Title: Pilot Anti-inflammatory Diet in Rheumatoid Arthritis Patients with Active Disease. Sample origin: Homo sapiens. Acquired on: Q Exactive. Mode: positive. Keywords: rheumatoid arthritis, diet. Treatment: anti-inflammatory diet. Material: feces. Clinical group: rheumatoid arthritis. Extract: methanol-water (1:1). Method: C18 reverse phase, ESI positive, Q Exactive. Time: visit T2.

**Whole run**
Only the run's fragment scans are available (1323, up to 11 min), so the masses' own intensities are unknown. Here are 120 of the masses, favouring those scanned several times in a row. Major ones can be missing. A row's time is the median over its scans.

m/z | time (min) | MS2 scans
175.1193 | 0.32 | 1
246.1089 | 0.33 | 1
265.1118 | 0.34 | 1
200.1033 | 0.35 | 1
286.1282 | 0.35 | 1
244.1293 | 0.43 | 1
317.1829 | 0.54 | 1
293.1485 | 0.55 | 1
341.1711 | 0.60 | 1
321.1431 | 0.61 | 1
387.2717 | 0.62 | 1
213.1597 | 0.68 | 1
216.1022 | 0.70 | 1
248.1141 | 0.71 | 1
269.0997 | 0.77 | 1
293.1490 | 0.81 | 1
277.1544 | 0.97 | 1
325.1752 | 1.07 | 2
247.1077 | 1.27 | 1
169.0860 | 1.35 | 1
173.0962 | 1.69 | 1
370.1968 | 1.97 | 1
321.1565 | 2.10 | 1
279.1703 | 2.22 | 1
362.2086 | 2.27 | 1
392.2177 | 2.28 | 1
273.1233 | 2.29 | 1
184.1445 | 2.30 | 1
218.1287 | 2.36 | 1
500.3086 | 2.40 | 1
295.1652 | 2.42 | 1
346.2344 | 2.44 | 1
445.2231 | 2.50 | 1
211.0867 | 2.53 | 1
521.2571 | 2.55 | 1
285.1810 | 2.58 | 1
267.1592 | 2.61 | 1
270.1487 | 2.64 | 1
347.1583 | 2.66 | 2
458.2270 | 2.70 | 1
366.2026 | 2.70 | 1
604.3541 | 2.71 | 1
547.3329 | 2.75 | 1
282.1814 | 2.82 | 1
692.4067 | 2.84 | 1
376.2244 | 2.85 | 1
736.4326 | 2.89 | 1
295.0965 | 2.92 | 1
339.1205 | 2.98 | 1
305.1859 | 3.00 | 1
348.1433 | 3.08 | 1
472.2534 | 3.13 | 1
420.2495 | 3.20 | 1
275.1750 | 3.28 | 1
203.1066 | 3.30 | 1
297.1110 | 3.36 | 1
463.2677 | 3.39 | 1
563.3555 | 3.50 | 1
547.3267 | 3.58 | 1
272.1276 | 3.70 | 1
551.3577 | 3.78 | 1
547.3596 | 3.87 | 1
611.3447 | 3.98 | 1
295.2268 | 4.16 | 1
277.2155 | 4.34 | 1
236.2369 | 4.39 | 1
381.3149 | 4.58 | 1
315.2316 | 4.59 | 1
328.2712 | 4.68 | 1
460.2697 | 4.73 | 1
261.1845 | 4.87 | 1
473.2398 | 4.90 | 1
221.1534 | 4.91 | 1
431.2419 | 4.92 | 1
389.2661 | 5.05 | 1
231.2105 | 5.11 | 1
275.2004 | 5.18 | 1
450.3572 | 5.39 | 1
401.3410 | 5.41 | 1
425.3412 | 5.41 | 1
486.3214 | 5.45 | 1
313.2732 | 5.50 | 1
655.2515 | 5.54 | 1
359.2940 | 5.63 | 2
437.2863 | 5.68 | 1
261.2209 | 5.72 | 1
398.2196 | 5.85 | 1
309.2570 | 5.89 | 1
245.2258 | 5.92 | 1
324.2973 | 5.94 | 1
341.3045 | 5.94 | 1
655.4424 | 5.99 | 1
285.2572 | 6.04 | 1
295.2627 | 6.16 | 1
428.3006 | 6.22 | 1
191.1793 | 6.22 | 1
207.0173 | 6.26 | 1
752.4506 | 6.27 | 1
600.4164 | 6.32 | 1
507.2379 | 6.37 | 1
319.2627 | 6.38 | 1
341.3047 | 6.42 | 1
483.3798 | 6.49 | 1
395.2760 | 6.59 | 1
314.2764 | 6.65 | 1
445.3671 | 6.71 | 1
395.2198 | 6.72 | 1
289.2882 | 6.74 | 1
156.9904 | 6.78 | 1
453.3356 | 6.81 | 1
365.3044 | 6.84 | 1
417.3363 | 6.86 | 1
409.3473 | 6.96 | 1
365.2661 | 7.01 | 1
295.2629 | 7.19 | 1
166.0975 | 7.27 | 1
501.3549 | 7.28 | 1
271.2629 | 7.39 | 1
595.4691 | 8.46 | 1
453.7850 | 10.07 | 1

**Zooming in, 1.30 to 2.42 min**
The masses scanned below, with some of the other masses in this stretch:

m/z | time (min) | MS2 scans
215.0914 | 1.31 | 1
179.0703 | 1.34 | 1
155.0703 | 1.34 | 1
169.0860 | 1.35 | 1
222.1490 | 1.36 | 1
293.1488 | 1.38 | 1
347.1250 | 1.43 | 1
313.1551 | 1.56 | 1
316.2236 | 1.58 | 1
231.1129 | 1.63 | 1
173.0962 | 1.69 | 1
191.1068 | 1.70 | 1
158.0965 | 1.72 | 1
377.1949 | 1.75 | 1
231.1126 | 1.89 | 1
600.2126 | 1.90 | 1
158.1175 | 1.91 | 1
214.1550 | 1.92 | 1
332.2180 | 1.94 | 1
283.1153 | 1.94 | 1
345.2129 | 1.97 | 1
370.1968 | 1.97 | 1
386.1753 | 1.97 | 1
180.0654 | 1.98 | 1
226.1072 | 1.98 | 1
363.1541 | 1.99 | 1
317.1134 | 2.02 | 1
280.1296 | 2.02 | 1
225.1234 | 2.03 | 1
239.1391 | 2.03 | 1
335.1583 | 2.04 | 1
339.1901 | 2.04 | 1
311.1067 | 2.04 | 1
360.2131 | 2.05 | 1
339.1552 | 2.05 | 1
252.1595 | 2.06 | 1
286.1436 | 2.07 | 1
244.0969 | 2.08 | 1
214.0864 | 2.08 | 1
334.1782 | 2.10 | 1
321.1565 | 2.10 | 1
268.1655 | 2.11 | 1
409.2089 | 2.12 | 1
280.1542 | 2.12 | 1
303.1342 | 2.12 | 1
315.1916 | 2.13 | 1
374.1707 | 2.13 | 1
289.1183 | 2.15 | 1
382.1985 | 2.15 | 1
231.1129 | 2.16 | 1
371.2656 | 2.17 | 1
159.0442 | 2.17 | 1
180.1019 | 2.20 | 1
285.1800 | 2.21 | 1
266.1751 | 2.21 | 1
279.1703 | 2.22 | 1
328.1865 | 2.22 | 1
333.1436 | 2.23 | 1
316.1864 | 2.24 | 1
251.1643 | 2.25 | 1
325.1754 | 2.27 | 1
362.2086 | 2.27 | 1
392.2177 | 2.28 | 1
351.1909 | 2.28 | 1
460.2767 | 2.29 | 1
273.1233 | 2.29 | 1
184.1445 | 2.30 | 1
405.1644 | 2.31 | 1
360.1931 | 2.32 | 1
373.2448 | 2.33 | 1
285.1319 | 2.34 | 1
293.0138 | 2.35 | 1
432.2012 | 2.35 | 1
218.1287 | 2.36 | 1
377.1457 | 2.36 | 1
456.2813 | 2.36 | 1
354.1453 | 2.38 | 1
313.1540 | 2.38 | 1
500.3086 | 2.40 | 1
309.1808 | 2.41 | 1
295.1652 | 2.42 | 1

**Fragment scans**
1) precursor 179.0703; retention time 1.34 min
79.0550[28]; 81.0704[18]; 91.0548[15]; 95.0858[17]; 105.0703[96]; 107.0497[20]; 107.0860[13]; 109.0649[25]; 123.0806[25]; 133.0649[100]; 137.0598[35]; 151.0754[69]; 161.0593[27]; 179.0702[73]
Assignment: The ion is C10H11O3+.
Peak assignments: 79.0550 C6H7+ | 81.0704 C6H9+ loss of C4H2O3 | 91.0548 C7H7+ loss of C3H4O3 | 95.0858 C7H11+ loss of C3O3 | 105.0703 C8H9+ loss of C2H2O3 | 107.0497 C7H7O+ loss of C3H4O2 | 107.0860 C8H11+ loss of C2O3 | 109.0649 C7H9O+ loss of C3H2O2 | 123.0806 C8H11O+ loss of C2O2 | 133.0649 C9H9O+ loss of CH2O2 | 137.0598 C8H9O2+ loss of C2H2O | 151.0754 C9H11O2+ loss of CO | 161.0593 C10H9O2+ loss of H2O | 179.0702 C10H11O3+ precursor

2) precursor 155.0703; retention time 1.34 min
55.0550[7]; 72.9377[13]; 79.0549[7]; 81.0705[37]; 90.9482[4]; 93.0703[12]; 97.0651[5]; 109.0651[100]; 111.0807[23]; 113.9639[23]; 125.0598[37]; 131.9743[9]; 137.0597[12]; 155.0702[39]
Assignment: The ion is C8H11O3+.
Peak assignments: 55.0550 C4H7+ | 79.0549 C6H7+ loss of C2H4O3 | 81.0705 C6H9+ loss of C2H2O3 | 93.0703 C7H9+ loss of CH2O3 | 97.0651 C6H9O+ loss of C2H2O2 | 109.0651 C7H9O+ loss of CH2O2 | 111.0807 C7H11O+ loss of CO2 | 125.0598 C7H9O2+ loss of CH2O | 137.0597 C8H9O2+ loss of H2O | 155.0702 C8H11O3+ precursor

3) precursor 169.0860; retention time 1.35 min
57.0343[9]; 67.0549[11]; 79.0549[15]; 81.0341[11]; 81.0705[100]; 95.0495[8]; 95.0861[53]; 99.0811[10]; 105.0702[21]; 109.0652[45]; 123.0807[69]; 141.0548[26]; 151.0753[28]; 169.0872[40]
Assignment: Level 3: related to the [M+H]+ ion of Terrein, CCCC1CC(=O)C(=O)C1=O, with +CH2 (+14.0157 Da). Formula C9H12O3, [M+H]+. The link is tentative.
Peak assignments: 57.0343 C3H5O+ | 67.0549 C5H7+ | 79.0549 C6H7+ loss of C3H6O3 | 81.0341 C5H5O+ loss of C4H8O2 | 81.0705 C6H9+ loss of C3H4O3 | 95.0495 C6H7O+ loss of C3H6O2 | 95.0861 C7H11+ loss of C2H2O3 | 105.0702 C8H9+ loss of CH2O2 + H2O | 109.0652 C7H9O+ loss of C2H4O2 | 123.0807 C8H11O+ loss of CH2O2 | 151.0753 C9H11O2+ loss of H2O | 169.0872 C9H13O3+ precursor

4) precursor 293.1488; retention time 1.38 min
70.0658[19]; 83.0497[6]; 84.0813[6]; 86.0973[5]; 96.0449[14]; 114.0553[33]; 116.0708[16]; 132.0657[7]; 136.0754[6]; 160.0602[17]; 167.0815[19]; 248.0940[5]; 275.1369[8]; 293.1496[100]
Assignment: The ion is C15H21N2O4+. Likely class: Carboxylic acids and derivatives.
Ranked candidates for C15H20N2O4 [M+H]+: O=C(O)C1CCCN1C(=O)CCCCn1ccccc1=O (0.17) | other (0.83)
Peak assignments: 70.0658 C4H8N+ | 83.0497 C5H7O+ | 84.0813 C5H10N+ | 86.0973 C5H12N+ | 96.0449 C5H6NO+ | 114.0553 C5H8NO2+ | 116.0708 C5H10NO2+ | 132.0657 C5H10NO3+ | 136.0754 C8H10NO+ | 160.0602 C6H10NO4+ | 167.0815 C8H11N2O2+ | 293.1496 C15H21N2O4+ precursor

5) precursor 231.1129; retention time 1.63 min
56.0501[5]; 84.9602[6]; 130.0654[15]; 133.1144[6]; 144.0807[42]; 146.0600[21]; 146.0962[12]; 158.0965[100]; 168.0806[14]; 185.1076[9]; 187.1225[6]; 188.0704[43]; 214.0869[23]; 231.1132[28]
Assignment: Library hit: Tetrahydroharman-3-carboxylic acid; C13H14N2O2; [M+H]+; c1ccc2c3c([nH]c2c1)C(C)NC(C(=O)O)C3. Belongs to Harmala alkaloids.
Peak assignments: 56.0501 C3H6N+ | 130.0654 C9H8N+ indolylmethyl (quinolinium) | 144.0807 C10H10N+ loss of C3H5NO2 | 146.0600 C9H8NO+ loss of C4H7NO | 158.0965 C11H12N+ loss of C2H3NO2 | 168.0806 C12H10N+ loss of CH5NO2 | 185.1076 C12H13N2+ loss of CH2O2 | 187.1225 C12H15N2+ loss of CO2 | 188.0704 C11H10NO2+ loss of C2H5N | 214.0869 C13H12NO2+ loss of NH3 | 231.1132 C13H15N2O2+ precursor

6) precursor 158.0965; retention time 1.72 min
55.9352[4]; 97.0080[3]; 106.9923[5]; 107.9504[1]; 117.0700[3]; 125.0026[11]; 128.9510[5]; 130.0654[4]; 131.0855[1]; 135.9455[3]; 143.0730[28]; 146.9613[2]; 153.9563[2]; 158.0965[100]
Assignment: Ion formula probably C11H12N+. May be an in-source fragment.
Peak assignments: 117.0700 C9H9+ loss of C2H3N | 130.0654 C9H8N+ loss of C2H4 | 131.0855 C10H11+ loss of HCN | 143.0730 C10H9N+• | 158.0965 C11H12N+ precursor

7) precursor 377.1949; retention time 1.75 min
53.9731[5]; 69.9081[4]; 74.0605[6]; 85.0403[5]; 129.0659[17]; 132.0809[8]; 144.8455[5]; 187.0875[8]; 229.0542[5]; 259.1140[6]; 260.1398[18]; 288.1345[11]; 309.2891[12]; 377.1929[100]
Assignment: By mass alone: 132.0809 C9H10N+, 129.0659 C5H9N2O2+, 85.0403 C3H5N2O+, 74.0605 C3H8NO+.

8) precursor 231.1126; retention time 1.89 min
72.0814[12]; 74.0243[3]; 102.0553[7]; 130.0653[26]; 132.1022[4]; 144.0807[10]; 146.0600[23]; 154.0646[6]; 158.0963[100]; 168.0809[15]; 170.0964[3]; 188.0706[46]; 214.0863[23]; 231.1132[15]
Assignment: Neutral formula C13H14N2O2 ([M+H]+); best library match Tetrahydroharman-3-carboxylic acid, SMILES CC1NC(C(=O)O)Cc2c1[nH]c1ccccc21. (Alkaloids and derivatives > Harmala alkaloids).
Peak assignments: 74.0243 C2H4NO2+ | 102.0553 C4H8NO2+ | 130.0653 C9H8N+ indolylmethyl (quinolinium) | 144.0807 C10H10N+ loss of C3H5NO2 | 146.0600 C9H8NO+ loss of C4H7NO | 154.0646 C11H8N+ loss of C2H7NO2 | 158.0963 C11H12N+ loss of C2H3NO2 | 168.0809 C12H10N+ loss of CH5NO2 | 170.0964 C12H12N+ loss of CH3NO2 | 188.0706 C11H10NO2+ loss of C2H5N | 214.0863 C13H12NO2+ loss of NH3 | 231.1132 C13H15N2O2+ precursor

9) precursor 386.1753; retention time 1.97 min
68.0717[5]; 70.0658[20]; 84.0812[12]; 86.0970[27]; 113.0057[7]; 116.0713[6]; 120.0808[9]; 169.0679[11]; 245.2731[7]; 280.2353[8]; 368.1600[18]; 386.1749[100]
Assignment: By mass alone: 120.0808 C8H10N+, 116.0713 C5H10NO2+, 86.0970 C5H12N+, 84.0812 C5H10N+, 70.0658 C4H8N+. Commonly read as 120.0808 (phenylalanine immonium), 86.0970 (leucine or isoleucine immonium), 84.0812 (lysine or pipecolate immonium), though other structures fit.

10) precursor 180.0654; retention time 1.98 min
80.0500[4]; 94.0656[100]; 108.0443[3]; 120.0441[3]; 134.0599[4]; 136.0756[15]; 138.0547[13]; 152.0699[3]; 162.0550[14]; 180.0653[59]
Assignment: [M+H]+, C9H9NO3, c1cc(NC(C)=O)ccc1C(=O)O, 4-Acetamidobenzoic acid [level 2]. Class: Benzenoids / Benzene and substituted derivatives.
Peak assignments: 94.0656 C6H8N+ loss of C3H2O3 | 120.0441 C7H6NO+ loss of C2H4O2 | 134.0599 C8H8NO+ loss of CH2O2 | 136.0756 C8H10NO+ loss of CO2 | 138.0547 C7H8NO2+ loss of C2H2O | 162.0550 C9H8NO2+ loss of H2O | 180.0653 C9H10NO3+ precursor

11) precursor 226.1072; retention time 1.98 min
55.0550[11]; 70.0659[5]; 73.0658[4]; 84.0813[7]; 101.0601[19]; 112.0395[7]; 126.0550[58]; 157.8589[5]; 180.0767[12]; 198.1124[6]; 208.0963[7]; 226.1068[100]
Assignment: Ion formula probably C11H16NO4+. Another ion of the same compound would help confirm this.
Peak assignments: 55.0550 C4H7+ | 70.0659 C4H8N+ | 73.0658 C4H9O+ | 84.0813 C5H10N+ | 101.0601 C5H9O2+ | 112.0395 C5H6NO2+ | 126.0550 C6H8NO2+ | 198.1124 C10H16NO3+ loss of CO | 208.0963 C11H14NO3+ loss of H2O | 226.1068 C11H16NO4+ precursor

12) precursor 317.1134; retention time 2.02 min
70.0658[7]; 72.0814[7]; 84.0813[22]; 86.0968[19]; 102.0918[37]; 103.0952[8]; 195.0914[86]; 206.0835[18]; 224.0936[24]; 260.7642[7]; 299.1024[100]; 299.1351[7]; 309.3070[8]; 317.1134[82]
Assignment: Likely formula C16H16N2O5 ([M+H]+, ion C16H17N2O5+).
Ranked candidates for C16H16N2O5 [M+H]+: O=C(O)C(O)C(O)CC(O)c1nccc2c1[nH]c1ccccc12 (in silico) (0.15) | other (0.85)
Peak assignments: 70.0658 C4H8N+ | 72.0814 C4H10N+ | 84.0813 C5H10N+ | 195.0914 C13H11N2+ | 206.0835 C14H10N2+• | 299.1024 C16H15N2O4+ loss of H2O | 317.1134 C16H17N2O5+ precursor

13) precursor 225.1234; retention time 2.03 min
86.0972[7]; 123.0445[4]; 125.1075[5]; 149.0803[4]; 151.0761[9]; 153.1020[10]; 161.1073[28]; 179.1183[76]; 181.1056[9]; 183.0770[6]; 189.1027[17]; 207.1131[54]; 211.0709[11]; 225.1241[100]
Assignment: The ion is C11H17N2O3+.
Peak assignments: 86.0972 C5H12N+ | 123.0445 C7H7O2+ | 125.1075 C7H13N2+ | 151.0761 C9H11O2+ loss of C2H6N2O | 153.1020 C8H13N2O+ loss of C3H4O2 | 161.1073 C10H13N2+ loss of CH2O2 + H2O | 179.1183 C10H15N2O+ loss of CH2O2 | 183.0770 C8H11N2O3+ loss of C3H6 | 189.1027 C11H13N2O+ loss of 2 H2O | 207.1131 C11H15N2O2+ loss of H2O | 225.1241 C11H17N2O3+ precursor

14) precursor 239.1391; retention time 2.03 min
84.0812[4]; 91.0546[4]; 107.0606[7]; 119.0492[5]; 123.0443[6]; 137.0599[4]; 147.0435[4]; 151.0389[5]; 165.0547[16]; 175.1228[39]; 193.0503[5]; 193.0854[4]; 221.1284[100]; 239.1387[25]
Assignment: The ion is C12H19N2O3+.
Peak assignments: 107.0606 C6H7N2+ | 119.0492 C8H7O+ | 123.0443 C7H7O2+ | 151.0389 C8H7O3+ loss of C4H12N2 | 165.0547 C9H9O3+ loss of C3H10N2 | 175.1228 C11H15N2+ loss of CH2O2 + H2O | 193.0854 C11H13O3+ loss of CH6N2 | 221.1284 C12H17N2O2+ loss of H2O | 239.1387 C12H19N2O3+ precursor

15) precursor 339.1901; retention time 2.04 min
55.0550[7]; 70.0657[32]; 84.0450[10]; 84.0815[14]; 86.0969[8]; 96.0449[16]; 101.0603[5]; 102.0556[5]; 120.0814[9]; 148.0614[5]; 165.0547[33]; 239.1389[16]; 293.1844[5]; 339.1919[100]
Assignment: The ion is C17H27N2O5+.
Peak assignments: 55.0550 C4H7+ | 70.0657 C4H8N+ | 84.0450 C4H6NO+ | 84.0815 C5H10N+ | 86.0969 C5H12N+ | 96.0449 C5H6NO+ | 101.0603 C5H9O2+ | 102.0556 C4H8NO2+ | 120.0814 C8H10N+ | 148.0614 C5H10NO4+ | 165.0547 C9H9O3+ | 239.1389 C12H19N2O3+ | 339.1919 C17H27N2O5+ precursor

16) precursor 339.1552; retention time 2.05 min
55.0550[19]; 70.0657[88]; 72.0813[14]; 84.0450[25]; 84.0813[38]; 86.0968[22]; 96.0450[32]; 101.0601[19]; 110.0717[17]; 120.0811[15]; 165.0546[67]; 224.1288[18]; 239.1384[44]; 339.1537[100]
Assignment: By mass alone: 120.0811 C8H10N+, 110.0717 C5H8N3+, 101.0601 C5H9O2+, 96.0450 C5H6NO+, 86.0968 C5H12N+, 84.0813 C5H10N+, 84.0450 C4H6NO+, 72.0813 C4H10N+, 70.0657 C4H8N+, 55.0550 C4H7+. Commonly read as 120.0811 (phenylalanine immonium), 110.0717 (histidine immonium), 86.0968 (leucine or isoleucine immonium), though other structures fit. Ranked ion formulas (unconfirmed): C16H23N2O6+, score 0.31.

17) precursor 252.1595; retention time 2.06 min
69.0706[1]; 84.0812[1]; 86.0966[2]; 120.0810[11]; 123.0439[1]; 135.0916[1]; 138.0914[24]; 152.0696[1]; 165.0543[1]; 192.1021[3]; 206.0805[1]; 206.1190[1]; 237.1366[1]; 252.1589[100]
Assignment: The ion is C14H22NO3+.
Ranked candidates for C14H21NO3 [M+H]+: 6-hydroxy-N-[2-(4-hydroxyphenyl)ethyl]hexanamide, O=C(CCCCCO)NCCc1ccc(O)cc1 (in silico) (0.12) | 9-Hydroxyisohexenoylretronecine, CC(C)=CCC(=O)OCC1=CCN2CCC(O)C12 (0.07) | other (0.81)
Peak assignments: 84.0812 C5H10N+ | 86.0966 C5H12N+ | 120.0810 C8H10N+ | 138.0914 C8H12NO+ | 192.1021 C11H14NO2+ loss of C3H8O | 252.1589 C14H22NO3+ precursor

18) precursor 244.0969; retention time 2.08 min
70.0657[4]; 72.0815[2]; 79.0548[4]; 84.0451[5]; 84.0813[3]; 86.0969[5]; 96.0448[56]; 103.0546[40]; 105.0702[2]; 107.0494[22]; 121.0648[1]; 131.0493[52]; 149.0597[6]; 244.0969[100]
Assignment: The ion is C14H14NO3+. Likely class: Phenylpropanoic acids.
Peak assignments: 70.0657 C4H8N+ | 79.0548 C6H7+ | 84.0451 C4H6NO+ | 96.0448 C5H6NO+ | 103.0546 C8H7+ | 107.0494 C7H7O+ | 131.0493 C9H7O+ | 149.0597 C9H9O2+ loss of C5H5NO | 244.0969 C14H14NO3+ precursor

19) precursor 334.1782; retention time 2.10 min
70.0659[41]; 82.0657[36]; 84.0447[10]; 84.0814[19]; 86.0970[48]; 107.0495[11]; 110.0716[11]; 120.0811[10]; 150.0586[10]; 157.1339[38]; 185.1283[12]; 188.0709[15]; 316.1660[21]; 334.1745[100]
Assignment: By mass alone: 157.1339 C8H17N2O+, 120.0811 C8H10N+, 110.0716 C5H8N3+, 107.0495 C7H7O+, 86.0970 C5H12N+, 84.0814 C5H10N+, 84.0447 C4H6NO+, 82.0657 C5H8N+, 70.0659 C4H8N+. Commonly read as 120.0811 (phenylalanine immonium), 110.0716 (histidine immonium), 86.0970 (leucine or isoleucine immonium), though other structures fit.

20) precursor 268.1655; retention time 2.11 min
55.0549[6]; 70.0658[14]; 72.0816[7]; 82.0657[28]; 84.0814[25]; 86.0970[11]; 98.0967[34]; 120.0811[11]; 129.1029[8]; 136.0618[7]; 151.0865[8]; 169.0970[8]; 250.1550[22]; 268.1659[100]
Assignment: Ion formula probably C13H22N3O3+.
Peak assignments: 55.0549 C4H7+ | 70.0658 C4H8N+ | 72.0816 C4H10N+ | 82.0657 C5H8N+ | 84.0814 C5H10N+ | 86.0970 C5H12N+ | 98.0967 C6H12N+ | 120.0811 C8H10N+ | 129.1029 C6H13N2O+ | 151.0865 C8H11N2O+ | 169.0970 C8H13N2O2+ loss of C5H9NO | 250.1550 C13H20N3O2+ loss of H2O | 268.1659 C13H22N3O3+ precursor

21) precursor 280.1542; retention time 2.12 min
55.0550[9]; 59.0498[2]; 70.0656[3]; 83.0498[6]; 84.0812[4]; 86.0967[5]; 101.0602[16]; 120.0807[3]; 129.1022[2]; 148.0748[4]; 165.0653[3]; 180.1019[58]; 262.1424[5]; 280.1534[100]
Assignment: The ion is C15H22NO4+.
Peak assignments: 55.0550 C4H7+ | 70.0656 C4H8N+ | 83.0498 C5H7O+ | 84.0812 C5H10N+ | 86.0967 C5H12N+ | 101.0602 C5H9O2+ | 120.0807 C8H10N+ | 180.1019 C10H14NO2+ | 280.1534 C15H22NO4+ precursor

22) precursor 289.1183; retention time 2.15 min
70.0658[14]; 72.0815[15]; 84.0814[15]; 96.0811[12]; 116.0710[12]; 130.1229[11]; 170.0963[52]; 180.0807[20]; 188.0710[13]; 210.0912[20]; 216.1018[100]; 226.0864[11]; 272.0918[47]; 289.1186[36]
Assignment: Likely formula C15H16N2O4 ([M+H]+, ion C15H17N2O4+).
Ranked candidates for C15H16N2O4 [M+H]+: O=C(O)CCC1NC(C(=O)O)Cc2c1[nH]c1ccccc21 (0.27) | other (0.73)
Peak assignments: 70.0658 C4H8N+ | 72.0815 C4H10N+ | 84.0814 C5H10N+ | 96.0811 C6H10N+ | 116.0710 C5H10NO2+ | 170.0963 C12H12N+ | 180.0807 C13H10N+ | 188.0710 C11H10NO2+ | 210.0912 C14H12NO+ loss of CH5NO3 | 216.1018 C13H14NO2+ loss of C2H3NO2 | 226.0864 C14H12NO2+ loss of CH5NO2 | 272.0918 C15H14NO4+ loss of NH3 | 289.1186 C15H17N2O4+ precursor

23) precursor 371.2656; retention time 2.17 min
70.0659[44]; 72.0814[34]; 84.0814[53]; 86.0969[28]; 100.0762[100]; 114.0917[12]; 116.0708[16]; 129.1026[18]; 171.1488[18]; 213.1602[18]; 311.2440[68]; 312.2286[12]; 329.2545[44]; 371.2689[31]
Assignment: By mass alone: 129.1026 C6H13N2O+, 116.0708 C5H10NO2+, 114.0917 C6H12NO+, 100.0762 C5H10NO+, 86.0969 C5H12N+, 84.0814 C5H10N+, 72.0814 C4H10N+, 70.0659 C4H8N+. Commonly read as 86.0969 (leucine or isoleucine immonium), 84.0814 (lysine or pipecolate immonium), 70.0659 (proline immonium), though other structures fit.

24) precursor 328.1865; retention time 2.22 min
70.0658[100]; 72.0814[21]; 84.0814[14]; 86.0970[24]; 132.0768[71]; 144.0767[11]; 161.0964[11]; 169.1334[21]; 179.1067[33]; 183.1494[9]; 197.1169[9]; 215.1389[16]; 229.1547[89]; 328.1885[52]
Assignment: Ion formula probably C15H26N3O5+. Another ion of the same compound would help confirm this.
Peak assignments: 70.0658 C4H8N+ | 72.0814 C4H10N+ | 84.0814 C5H10N+ | 86.0970 C5H12N+ | 132.0768 C4H10N3O2+ | 144.0767 C5H10N3O2+ | 161.0964 C11H13O+ | 169.1334 C9H17N2O+ | 179.1067 C11H15O2+ | 183.1494 C10H19N2O+ | 197.1169 C11H17O3+ | 215.1389 C10H19N2O3+ | 229.1547 C11H21N2O3+ loss of C4H5NO2 | 328.1885 C15H26N3O5+ precursor

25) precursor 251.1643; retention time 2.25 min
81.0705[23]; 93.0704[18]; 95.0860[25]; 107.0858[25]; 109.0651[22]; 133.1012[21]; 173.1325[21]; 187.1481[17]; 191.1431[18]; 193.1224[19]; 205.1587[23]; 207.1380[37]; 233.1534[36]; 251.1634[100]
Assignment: The ion is C15H23O3+.
Peak assignments: 81.0705 C6H9+ | 93.0704 C7H9+ | 95.0860 C7H11+ | 107.0858 C8H11+ | 109.0651 C7H9O+ | 133.1012 C10H13+ | 173.1325 C13H17+ loss of C2H6O3 | 187.1481 C14H19+ loss of CH2O2 + H2O | 191.1431 C13H19O+ loss of C2H4O2 | 193.1224 C12H17O2+ loss of C3H6O | 205.1587 C14H21O+ loss of CH2O2 | 207.1380 C13H19O2+ loss of C2H4O | 233.1534 C15H21O2+ loss of H2O | 251.1634 C15H23O3+ precursor

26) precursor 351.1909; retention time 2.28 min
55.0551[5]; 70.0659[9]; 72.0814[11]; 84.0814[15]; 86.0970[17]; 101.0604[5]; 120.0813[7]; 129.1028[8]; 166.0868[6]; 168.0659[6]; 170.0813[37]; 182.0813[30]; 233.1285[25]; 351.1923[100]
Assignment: Likely formula C18H26N2O5 ([M+H]+, ion C18H27N2O5+).
Peak assignments: 55.0551 C4H7+ | 70.0659 C4H8N+ | 72.0814 C4H10N+ | 84.0814 C5H10N+ | 86.0970 C5H12N+ | 101.0604 C5H9O2+ | 120.0813 C8H10N+ | 129.1028 C6H13N2O+ | 166.0868 C9H12NO2+ | 168.0659 C8H10NO3+ | 170.0813 C8H12NO3+ | 182.0813 C9H12NO3+ | 233.1285 C13H17N2O2+ | 351.1923 C18H27N2O5+ precursor

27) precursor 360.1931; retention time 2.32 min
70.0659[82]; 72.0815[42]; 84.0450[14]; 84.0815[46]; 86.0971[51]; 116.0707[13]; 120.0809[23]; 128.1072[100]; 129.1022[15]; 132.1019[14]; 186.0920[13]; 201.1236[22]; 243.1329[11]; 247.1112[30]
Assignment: By mass alone: 132.1019 C6H14NO2+, 129.1022 C6H13N2O+, 128.1072 C7H14NO+, 120.0809 C8H10N+, 116.0707 C5H10NO2+, 86.0971 C5H12N+, 84.0815 C5H10N+, 84.0450 C4H6NO+, 72.0815 C4H10N+, 70.0659 C4H8N+. Commonly read as 120.0809 (phenylalanine immonium), 86.0971 (leucine or isoleucine immonium), 84.0815 (lysine or pipecolate immonium), though other structures fit.

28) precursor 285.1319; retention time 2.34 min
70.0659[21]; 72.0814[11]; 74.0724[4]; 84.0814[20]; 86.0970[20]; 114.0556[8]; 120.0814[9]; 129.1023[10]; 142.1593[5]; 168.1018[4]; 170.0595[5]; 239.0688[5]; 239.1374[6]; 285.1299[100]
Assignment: By mass alone: 129.1023 C6H13N2O+, 120.0814 C8H10N+, 114.0556 C5H8NO2+, 86.0970 C5H12N+, 84.0814 C5H10N+, 72.0814 C4H10N+, 70.0659 C4H8N+. Commonly read as 120.0814 (phenylalanine immonium), 86.0970 (leucine or isoleucine immonium), 84.0814 (lysine or pipecolate immonium), though other structures fit.

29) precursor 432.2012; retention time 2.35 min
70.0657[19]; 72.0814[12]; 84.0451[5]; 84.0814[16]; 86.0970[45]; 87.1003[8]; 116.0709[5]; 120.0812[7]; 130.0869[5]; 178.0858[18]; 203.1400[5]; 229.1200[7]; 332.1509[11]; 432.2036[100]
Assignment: By mass alone: 130.0869 C6H12NO2+, 120.0812 C8H10N+, 116.0709 C5H10NO2+, 86.0970 C5H12N+, 84.0814 C5H10N+, 84.0451 C4H6NO+, 72.0814 C4H10N+, 70.0657 C4H8N+. Commonly read as 86.0970 (leucine or isoleucine immonium), 84.0814 (lysine or pipecolate immonium), 70.0657 (proline immonium), though other structures fit.

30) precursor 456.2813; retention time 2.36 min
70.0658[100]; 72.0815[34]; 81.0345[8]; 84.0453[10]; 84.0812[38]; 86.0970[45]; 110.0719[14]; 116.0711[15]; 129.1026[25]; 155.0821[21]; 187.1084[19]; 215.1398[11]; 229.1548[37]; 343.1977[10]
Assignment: Ion formula probably C21H38N5O6+.
Peak assignments: 70.0658 C4H8N+ | 72.0815 C4H10N+ | 81.0345 C5H5O+ | 84.0453 C4H6NO+ | 84.0812 C5H10N+ | 86.0970 C5H12N+ | 110.0719 C5H8N3+ | 116.0711 C5H10NO2+ | 129.1026 C6H13N2O+ | 155.0821 C7H11N2O2+ | 187.1084 C8H15N2O3+ | 215.1398 C10H19N2O3+ | 229.1548 C11H21N2O3+ | 343.1977 C15H27N4O5+

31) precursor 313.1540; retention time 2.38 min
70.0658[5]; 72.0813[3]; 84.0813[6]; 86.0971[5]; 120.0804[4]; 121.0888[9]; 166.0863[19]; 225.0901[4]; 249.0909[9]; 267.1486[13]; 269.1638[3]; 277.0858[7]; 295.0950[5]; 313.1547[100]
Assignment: The ion is C18H21N2O3+.
Peak assignments: 70.0658 C4H8N+ | 72.0813 C4H10N+ | 84.0813 C5H10N+ | 86.0971 C5H12N+ | 120.0804 C8H10N+ | 121.0888 C8H11N+• | 166.0863 C9H12NO2+ | 249.0909 C17H13O2+ | 267.1486 C17H19N2O+ loss of CH2O2 | 313.1547 C18H21N2O3+ precursor

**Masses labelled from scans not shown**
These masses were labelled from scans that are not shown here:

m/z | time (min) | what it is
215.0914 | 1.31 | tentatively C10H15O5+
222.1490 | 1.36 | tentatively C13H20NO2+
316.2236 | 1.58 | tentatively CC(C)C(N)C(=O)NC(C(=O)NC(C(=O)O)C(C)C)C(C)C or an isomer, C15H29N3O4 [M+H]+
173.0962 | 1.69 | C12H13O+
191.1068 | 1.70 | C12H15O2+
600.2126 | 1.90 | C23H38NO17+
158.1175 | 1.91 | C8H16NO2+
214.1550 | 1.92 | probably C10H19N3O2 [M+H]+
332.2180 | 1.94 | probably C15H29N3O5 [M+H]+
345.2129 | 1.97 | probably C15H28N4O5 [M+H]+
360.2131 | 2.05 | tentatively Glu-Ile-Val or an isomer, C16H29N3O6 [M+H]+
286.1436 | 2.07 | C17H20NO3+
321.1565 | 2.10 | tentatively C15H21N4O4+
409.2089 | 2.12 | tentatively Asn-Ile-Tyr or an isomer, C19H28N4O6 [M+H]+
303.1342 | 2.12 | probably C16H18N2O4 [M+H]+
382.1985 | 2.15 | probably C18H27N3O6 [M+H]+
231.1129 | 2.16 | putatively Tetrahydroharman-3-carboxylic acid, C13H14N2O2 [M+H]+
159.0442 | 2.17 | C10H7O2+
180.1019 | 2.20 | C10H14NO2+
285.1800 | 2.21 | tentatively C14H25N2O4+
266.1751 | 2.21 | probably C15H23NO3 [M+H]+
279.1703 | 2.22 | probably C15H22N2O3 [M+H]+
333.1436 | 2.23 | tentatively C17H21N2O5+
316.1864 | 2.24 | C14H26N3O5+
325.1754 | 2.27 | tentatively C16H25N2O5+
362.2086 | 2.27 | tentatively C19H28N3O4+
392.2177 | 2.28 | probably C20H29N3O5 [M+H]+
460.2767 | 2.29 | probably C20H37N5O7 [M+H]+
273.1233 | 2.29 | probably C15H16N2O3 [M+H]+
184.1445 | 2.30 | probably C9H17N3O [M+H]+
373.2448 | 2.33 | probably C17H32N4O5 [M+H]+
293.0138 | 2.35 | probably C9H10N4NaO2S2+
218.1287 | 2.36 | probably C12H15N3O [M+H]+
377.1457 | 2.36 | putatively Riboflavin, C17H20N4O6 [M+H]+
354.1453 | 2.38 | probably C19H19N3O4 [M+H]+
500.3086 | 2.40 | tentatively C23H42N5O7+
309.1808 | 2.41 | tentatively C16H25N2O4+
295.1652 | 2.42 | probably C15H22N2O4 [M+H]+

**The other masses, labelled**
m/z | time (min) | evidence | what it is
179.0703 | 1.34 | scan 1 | C10H11O3+
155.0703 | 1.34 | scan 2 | C8H11O3+
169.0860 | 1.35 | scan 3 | probably C9H12O3 [M+H]+
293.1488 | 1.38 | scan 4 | C15H21N2O4+
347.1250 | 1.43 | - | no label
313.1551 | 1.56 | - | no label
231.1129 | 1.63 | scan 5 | putatively Tetrahydroharman-3-carboxylic acid, C13H14N2O2 [M+H]+
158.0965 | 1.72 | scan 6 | tentatively C11H12N+
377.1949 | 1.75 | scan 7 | no label
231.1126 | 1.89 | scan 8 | putatively Tetrahydroharman-3-carboxylic acid, C13H14N2O2 [M+H]+
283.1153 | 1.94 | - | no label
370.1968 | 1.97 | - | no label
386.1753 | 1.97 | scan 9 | no label
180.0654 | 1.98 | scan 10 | putatively 4-Acetamidobenzoic acid, C9H9NO3 [M+H]+
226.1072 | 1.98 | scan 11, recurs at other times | tentatively C11H16NO4+ (perhaps background, or a peak's tail)
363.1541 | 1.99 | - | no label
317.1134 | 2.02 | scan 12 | probably C16H16N2O5 [M+H]+
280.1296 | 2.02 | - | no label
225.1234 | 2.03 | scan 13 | C11H17N2O3+
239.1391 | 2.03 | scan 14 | C12H19N2O3+
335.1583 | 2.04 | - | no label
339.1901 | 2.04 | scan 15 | C17H27N2O5+
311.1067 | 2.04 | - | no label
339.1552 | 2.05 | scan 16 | no label
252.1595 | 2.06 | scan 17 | C14H22NO3+
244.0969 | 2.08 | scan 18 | C14H14NO3+
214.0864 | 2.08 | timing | probably [M+H-NH3]+ of the molecule that gives 231.1129 (putatively Tetrahydroharman-3-carboxylic acid)
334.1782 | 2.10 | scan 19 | no label
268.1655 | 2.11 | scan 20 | tentatively C13H22N3O3+
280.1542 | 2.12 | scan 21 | C15H22NO4+
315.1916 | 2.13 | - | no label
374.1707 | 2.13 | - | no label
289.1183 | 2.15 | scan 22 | probably C15H16N2O4 [M+H]+
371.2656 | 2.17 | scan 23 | no label
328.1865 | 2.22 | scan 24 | tentatively C15H26N3O5+
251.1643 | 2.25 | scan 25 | C15H23O3+
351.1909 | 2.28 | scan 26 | probably C18H26N2O5 [M+H]+
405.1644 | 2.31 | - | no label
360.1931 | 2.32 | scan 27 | no label
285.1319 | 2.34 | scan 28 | no label
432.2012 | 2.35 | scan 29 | no label
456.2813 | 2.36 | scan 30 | tentatively C21H38N5O6+
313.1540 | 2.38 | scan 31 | C18H21N2O3+

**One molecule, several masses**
- At 2.16 min, 2 masses probably come from one molecule, putatively Tetrahydroharman-3-carboxylic acid (C13H14N2O2): 231.1129 [M+H]+ and 214.0864 [M+H-NH3]+.